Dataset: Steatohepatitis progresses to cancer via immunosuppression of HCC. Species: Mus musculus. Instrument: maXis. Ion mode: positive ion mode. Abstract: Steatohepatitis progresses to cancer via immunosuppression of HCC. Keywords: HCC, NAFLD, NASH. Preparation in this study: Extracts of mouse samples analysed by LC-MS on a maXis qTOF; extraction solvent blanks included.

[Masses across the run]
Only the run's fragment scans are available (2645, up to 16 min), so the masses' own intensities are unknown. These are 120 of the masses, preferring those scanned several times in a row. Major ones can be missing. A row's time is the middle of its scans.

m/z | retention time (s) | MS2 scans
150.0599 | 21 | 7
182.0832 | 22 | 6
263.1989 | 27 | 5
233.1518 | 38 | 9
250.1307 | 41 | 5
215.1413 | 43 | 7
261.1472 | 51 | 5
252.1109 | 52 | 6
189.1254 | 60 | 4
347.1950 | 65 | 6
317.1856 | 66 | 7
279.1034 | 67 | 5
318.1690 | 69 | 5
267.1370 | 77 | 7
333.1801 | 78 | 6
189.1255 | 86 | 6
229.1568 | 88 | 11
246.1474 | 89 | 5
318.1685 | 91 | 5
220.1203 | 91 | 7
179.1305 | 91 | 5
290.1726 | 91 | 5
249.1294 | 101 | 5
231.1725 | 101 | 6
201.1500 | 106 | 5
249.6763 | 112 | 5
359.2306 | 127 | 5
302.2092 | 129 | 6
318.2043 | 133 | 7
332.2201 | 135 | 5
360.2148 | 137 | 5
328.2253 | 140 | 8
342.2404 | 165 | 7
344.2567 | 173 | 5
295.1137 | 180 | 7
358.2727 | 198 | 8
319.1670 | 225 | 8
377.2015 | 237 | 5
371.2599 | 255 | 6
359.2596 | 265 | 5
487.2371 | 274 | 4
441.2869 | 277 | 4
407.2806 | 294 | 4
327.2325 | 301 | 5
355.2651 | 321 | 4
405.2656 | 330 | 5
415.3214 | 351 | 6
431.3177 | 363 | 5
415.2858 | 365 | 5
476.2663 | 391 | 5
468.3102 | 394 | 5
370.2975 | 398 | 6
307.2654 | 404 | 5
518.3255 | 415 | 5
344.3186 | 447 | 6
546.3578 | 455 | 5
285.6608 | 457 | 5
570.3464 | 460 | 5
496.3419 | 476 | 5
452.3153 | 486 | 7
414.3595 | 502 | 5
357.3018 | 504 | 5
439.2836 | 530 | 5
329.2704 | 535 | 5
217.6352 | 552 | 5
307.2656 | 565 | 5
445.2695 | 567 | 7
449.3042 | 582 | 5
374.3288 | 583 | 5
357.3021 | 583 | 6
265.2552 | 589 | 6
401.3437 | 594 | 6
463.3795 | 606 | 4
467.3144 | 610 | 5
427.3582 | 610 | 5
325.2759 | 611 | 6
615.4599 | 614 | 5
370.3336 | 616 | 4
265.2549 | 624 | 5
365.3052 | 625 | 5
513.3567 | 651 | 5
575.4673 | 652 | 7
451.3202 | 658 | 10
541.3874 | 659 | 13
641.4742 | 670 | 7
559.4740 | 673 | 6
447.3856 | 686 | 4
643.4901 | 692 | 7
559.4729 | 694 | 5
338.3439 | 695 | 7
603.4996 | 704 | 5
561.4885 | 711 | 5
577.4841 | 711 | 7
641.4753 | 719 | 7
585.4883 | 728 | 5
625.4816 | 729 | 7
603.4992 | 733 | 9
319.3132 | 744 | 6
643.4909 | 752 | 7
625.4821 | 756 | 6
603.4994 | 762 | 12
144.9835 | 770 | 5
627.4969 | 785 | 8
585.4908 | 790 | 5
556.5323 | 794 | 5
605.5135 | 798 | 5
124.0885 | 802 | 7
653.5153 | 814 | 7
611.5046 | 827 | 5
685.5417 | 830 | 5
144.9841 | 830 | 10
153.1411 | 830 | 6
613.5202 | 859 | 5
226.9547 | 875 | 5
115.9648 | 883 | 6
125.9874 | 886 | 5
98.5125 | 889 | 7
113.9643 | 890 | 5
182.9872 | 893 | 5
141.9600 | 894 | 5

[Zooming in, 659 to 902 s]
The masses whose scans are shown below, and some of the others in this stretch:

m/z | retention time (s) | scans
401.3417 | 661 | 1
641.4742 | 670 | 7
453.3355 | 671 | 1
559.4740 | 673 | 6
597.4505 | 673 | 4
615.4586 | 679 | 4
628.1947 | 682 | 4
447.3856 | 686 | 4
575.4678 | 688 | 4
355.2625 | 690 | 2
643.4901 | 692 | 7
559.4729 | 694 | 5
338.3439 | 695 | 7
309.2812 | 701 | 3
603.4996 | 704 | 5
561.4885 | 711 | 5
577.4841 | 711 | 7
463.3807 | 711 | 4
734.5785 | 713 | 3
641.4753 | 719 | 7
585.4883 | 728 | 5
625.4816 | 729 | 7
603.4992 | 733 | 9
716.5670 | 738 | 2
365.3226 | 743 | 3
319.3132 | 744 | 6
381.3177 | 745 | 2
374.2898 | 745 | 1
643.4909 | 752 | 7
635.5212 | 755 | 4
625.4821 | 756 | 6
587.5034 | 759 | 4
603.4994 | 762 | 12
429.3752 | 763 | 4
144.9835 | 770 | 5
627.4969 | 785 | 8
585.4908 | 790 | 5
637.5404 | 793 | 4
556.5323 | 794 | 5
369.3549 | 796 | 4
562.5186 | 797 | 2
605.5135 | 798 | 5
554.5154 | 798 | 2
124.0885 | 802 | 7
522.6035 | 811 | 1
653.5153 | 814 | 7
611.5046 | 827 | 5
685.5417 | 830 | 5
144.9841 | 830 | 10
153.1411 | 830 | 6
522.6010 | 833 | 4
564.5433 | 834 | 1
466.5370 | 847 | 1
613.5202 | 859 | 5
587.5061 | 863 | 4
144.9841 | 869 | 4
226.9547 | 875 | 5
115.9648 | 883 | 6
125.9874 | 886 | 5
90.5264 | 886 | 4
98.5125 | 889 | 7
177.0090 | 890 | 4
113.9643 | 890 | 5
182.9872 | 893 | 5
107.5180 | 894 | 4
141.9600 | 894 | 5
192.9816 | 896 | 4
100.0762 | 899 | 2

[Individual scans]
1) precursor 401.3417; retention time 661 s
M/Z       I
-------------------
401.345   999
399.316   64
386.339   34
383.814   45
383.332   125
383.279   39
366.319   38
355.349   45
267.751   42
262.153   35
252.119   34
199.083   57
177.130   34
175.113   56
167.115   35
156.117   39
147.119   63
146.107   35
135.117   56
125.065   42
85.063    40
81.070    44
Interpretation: Mass differences fit H2O to 383.332. Best ion formula, uncertain: C27H45O2+.

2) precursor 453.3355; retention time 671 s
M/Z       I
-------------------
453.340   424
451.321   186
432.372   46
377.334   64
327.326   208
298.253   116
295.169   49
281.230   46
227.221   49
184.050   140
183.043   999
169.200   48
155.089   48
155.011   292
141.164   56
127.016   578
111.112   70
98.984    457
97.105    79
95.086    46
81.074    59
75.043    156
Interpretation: By mass alone: 141.164 C10H21+, 75.043 C3H7O2+. Formula candidates: C23H50O6P+, score 0.32. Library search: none.

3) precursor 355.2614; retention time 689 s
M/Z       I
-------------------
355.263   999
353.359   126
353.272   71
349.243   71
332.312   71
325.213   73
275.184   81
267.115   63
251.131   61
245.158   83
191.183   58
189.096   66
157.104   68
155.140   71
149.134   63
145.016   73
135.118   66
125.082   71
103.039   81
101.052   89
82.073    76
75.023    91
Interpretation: Best ion formula, uncertain: C22H36NaO2+. This scan alone may not settle the call.

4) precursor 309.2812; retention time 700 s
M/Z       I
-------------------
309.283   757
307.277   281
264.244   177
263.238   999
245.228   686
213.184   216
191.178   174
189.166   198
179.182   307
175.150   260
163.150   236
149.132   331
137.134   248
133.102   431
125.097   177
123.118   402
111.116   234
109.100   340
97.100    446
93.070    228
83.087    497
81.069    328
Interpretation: Tentative: FA 18:2 ethyl ester (C20H36O2, [M+H]+).

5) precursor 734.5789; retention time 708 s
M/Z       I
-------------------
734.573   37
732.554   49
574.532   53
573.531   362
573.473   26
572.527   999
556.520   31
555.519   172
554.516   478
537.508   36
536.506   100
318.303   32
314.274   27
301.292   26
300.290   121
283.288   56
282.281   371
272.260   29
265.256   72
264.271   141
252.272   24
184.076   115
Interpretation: Likely formula C40H79NO10 ([M+H]+, ion C40H80NO10+). Likely class: Sphingolipids.

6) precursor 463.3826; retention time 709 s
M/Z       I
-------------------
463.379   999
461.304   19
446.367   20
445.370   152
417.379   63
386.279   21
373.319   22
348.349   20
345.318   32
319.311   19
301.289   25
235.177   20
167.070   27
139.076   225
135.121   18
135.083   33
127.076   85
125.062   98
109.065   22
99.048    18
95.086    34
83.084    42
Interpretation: Best ion formula, uncertain: C29H51O4+.

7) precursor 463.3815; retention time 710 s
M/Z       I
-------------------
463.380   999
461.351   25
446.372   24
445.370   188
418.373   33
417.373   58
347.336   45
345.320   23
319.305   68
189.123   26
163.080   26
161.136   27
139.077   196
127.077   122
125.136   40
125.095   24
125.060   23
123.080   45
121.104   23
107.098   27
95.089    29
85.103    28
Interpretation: Best ion formula, uncertain: C29H51O4+.

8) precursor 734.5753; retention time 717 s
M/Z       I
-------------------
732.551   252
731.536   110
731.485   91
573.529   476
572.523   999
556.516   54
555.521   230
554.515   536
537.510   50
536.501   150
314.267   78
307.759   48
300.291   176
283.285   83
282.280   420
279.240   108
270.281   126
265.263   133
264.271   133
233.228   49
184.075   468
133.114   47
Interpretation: Mass differences fit C6H10O5 to 572.523, C6H12O6 to 554.515. Formula: undetermined. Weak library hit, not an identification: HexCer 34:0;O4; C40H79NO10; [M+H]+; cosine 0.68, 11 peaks.

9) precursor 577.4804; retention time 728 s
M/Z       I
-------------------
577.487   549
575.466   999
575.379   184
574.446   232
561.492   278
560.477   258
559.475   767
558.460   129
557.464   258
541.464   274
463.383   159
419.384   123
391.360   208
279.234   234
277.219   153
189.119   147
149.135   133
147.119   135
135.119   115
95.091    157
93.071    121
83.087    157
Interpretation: Mass differences fit H2O to 559.475. Best ion formula, uncertain: C36H65O5+.

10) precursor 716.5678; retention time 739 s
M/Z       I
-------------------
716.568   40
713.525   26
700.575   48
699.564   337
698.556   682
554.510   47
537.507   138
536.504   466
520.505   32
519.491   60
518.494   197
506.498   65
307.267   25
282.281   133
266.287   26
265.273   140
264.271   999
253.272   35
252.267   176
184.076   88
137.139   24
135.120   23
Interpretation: Likely formula C40H77NO9 ([M+H]+, ion C40H78NO9+). Likely class: Sphingolipids.

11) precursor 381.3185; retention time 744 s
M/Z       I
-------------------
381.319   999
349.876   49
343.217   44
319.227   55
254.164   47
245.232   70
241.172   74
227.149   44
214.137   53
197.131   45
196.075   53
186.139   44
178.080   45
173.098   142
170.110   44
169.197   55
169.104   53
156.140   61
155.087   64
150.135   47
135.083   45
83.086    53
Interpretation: By mass alone: 169.197 C12H25+, 155.087 C12H11+, 83.086 C6H11+. Formula: undetermined. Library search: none.

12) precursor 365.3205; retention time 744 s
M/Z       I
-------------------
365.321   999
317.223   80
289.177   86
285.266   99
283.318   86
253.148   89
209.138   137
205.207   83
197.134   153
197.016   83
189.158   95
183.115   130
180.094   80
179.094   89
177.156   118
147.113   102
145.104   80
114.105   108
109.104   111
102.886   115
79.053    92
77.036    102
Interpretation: Best ion formula, uncertain: C27H41+. This scan alone may not settle the call.

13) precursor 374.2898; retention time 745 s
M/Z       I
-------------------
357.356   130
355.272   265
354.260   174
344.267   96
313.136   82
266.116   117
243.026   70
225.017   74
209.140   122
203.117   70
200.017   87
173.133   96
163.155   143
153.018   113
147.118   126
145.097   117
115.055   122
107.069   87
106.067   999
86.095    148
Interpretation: By mass alone: 163.155 C6H19N4O+. Formula candidates: C20H40NO5+, score 0.13. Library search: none.

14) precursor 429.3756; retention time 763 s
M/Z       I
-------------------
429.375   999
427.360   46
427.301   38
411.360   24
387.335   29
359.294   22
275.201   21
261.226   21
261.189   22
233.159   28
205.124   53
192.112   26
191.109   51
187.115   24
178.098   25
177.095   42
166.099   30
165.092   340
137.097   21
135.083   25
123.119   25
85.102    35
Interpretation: Composition C29H49O2+; not identified further.

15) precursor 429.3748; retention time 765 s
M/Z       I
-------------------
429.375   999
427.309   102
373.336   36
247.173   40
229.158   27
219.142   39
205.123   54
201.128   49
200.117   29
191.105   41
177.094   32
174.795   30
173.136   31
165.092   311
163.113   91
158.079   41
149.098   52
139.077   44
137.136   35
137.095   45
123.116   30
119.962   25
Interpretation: Composition C29H49O2+; not identified further.

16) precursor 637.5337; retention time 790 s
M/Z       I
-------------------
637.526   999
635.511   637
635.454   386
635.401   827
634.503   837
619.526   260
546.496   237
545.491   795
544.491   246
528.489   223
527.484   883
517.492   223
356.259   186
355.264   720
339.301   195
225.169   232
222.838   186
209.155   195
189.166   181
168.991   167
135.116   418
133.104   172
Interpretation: Mass differences fit H2O to 619.526. Formula: undetermined. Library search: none.

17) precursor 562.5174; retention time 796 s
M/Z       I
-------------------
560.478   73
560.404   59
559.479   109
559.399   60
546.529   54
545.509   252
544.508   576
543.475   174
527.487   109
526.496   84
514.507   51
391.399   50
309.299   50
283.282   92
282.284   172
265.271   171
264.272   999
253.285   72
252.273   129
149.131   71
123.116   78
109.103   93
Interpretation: Mass differences fit H2O to 544.508. Likely formula C36H67NO3 ([M+H]+, ion C36H68NO3+). Likely class: Sphingolipids. This scan alone may not settle the call.

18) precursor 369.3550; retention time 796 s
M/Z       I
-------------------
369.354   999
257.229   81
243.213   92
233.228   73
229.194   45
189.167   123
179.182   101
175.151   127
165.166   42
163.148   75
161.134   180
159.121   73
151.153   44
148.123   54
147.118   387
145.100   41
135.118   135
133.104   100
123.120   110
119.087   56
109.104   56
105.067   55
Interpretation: Composition C27H45+; not identified further. Likely class: Steroids and steroid derivatives.

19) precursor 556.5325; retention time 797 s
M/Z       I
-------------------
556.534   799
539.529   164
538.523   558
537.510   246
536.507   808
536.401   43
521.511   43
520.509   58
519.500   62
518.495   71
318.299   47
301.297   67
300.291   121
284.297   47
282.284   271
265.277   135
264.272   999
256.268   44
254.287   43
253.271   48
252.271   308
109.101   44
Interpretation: Composition C34H70NO4+; not identified further.

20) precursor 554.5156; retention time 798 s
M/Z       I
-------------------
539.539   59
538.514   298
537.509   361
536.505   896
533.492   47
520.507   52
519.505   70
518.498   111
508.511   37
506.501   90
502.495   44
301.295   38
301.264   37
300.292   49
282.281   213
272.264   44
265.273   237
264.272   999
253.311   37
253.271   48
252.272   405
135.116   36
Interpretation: Likely formula C34H67NO4 ([M+H]+, ion C34H68NO4+).

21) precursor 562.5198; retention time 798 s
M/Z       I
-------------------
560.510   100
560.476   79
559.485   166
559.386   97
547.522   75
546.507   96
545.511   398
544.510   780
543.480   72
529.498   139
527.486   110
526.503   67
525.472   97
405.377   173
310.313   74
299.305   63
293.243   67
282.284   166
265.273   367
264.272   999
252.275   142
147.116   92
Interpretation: Cer 18:1;O2/18:2, C36H67NO3, [M+H]+; ceramide by its class-specific fragments.

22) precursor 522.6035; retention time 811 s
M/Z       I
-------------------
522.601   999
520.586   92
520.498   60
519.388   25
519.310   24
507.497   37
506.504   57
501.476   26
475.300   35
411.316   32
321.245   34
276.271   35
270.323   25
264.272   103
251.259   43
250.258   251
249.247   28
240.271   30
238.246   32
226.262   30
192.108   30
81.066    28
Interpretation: Formula: undetermined. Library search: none.

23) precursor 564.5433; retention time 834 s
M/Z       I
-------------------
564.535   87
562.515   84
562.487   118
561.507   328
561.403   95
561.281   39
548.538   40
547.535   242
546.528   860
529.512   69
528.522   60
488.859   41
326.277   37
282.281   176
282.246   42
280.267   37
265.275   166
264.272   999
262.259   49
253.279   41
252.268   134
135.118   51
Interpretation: A weak lead: Cer 36:2;O2, C36H69NO3, [M+H]+.

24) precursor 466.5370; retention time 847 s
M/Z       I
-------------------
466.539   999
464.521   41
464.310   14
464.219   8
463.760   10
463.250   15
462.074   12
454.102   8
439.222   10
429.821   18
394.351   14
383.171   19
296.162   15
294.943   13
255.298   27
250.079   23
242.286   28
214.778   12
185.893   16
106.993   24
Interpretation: Best ion formula, uncertain: C32H68N+.

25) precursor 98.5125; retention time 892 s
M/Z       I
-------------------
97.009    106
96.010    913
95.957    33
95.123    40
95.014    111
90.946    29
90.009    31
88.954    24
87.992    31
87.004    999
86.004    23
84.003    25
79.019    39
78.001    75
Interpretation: Formula: undetermined. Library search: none.

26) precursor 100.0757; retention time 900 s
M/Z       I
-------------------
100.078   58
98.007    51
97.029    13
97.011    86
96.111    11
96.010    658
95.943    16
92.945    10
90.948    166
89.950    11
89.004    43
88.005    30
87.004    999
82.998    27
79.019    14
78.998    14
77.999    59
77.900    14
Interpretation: Best ion formula, uncertain: C5H10NO+. This scan alone may not settle the call. Much of the strong signal is not assigned to this ion.

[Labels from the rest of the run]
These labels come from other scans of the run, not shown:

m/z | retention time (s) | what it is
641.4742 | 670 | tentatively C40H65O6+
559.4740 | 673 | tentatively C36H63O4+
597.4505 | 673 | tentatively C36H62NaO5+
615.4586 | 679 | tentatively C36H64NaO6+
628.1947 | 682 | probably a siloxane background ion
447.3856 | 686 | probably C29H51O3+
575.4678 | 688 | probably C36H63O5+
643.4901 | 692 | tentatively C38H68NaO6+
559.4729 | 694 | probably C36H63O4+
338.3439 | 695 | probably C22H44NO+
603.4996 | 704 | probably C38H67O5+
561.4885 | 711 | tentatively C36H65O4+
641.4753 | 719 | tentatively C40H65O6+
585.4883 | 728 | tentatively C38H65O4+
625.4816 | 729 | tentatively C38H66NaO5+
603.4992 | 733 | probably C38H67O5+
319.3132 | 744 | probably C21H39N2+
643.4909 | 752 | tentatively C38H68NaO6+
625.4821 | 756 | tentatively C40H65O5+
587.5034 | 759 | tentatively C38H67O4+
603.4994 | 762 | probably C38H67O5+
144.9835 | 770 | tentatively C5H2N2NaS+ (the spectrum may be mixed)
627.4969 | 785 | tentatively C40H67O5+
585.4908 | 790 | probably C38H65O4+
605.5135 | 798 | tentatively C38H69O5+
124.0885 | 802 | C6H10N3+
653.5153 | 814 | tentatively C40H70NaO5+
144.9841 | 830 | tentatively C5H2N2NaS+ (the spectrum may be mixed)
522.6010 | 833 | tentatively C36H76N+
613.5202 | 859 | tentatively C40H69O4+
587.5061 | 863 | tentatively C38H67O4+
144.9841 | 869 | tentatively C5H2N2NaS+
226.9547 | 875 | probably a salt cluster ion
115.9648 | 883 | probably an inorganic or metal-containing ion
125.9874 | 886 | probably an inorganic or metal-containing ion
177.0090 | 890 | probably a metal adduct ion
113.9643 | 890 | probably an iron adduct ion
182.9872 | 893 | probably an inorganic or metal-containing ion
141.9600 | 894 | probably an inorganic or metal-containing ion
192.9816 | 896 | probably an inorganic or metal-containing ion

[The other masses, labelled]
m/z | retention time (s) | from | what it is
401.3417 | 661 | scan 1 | tentatively C27H45O2+
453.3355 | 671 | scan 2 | unknown
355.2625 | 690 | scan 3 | tentatively C22H36NaO2+
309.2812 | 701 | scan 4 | tentatively FA 18:2 ethyl ester or an isomer, C20H36O2 [M+H]+
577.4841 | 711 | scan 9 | tentatively C36H65O5+
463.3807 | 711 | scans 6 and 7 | tentatively C29H51O4+
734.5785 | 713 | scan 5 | probably C40H79NO10 [M+H]+
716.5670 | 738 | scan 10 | probably C40H77NO9 [M+H]+
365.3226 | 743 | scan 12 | tentatively C27H41+
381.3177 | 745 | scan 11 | unknown
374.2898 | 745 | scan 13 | unknown
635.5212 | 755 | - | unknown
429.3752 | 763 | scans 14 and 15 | C29H49O2+
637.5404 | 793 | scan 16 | unknown
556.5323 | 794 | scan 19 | C34H70NO4+
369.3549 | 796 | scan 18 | C27H45+
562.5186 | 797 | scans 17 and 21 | Cer 18:1;O2/18:2, C36H67NO3 [M+H]+
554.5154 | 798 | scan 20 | probably C34H67NO4 [M+H]+
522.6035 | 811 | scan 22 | unknown
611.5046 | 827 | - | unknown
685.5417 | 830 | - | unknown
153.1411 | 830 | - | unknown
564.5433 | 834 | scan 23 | tentatively Cer 36:2;O2, C36H69NO3 [M+H]+
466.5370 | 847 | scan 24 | tentatively C32H68N+
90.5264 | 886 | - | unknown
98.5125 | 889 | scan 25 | unknown
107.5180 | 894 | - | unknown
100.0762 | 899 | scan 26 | tentatively C5H10NO+ (the spectrum may be mixed)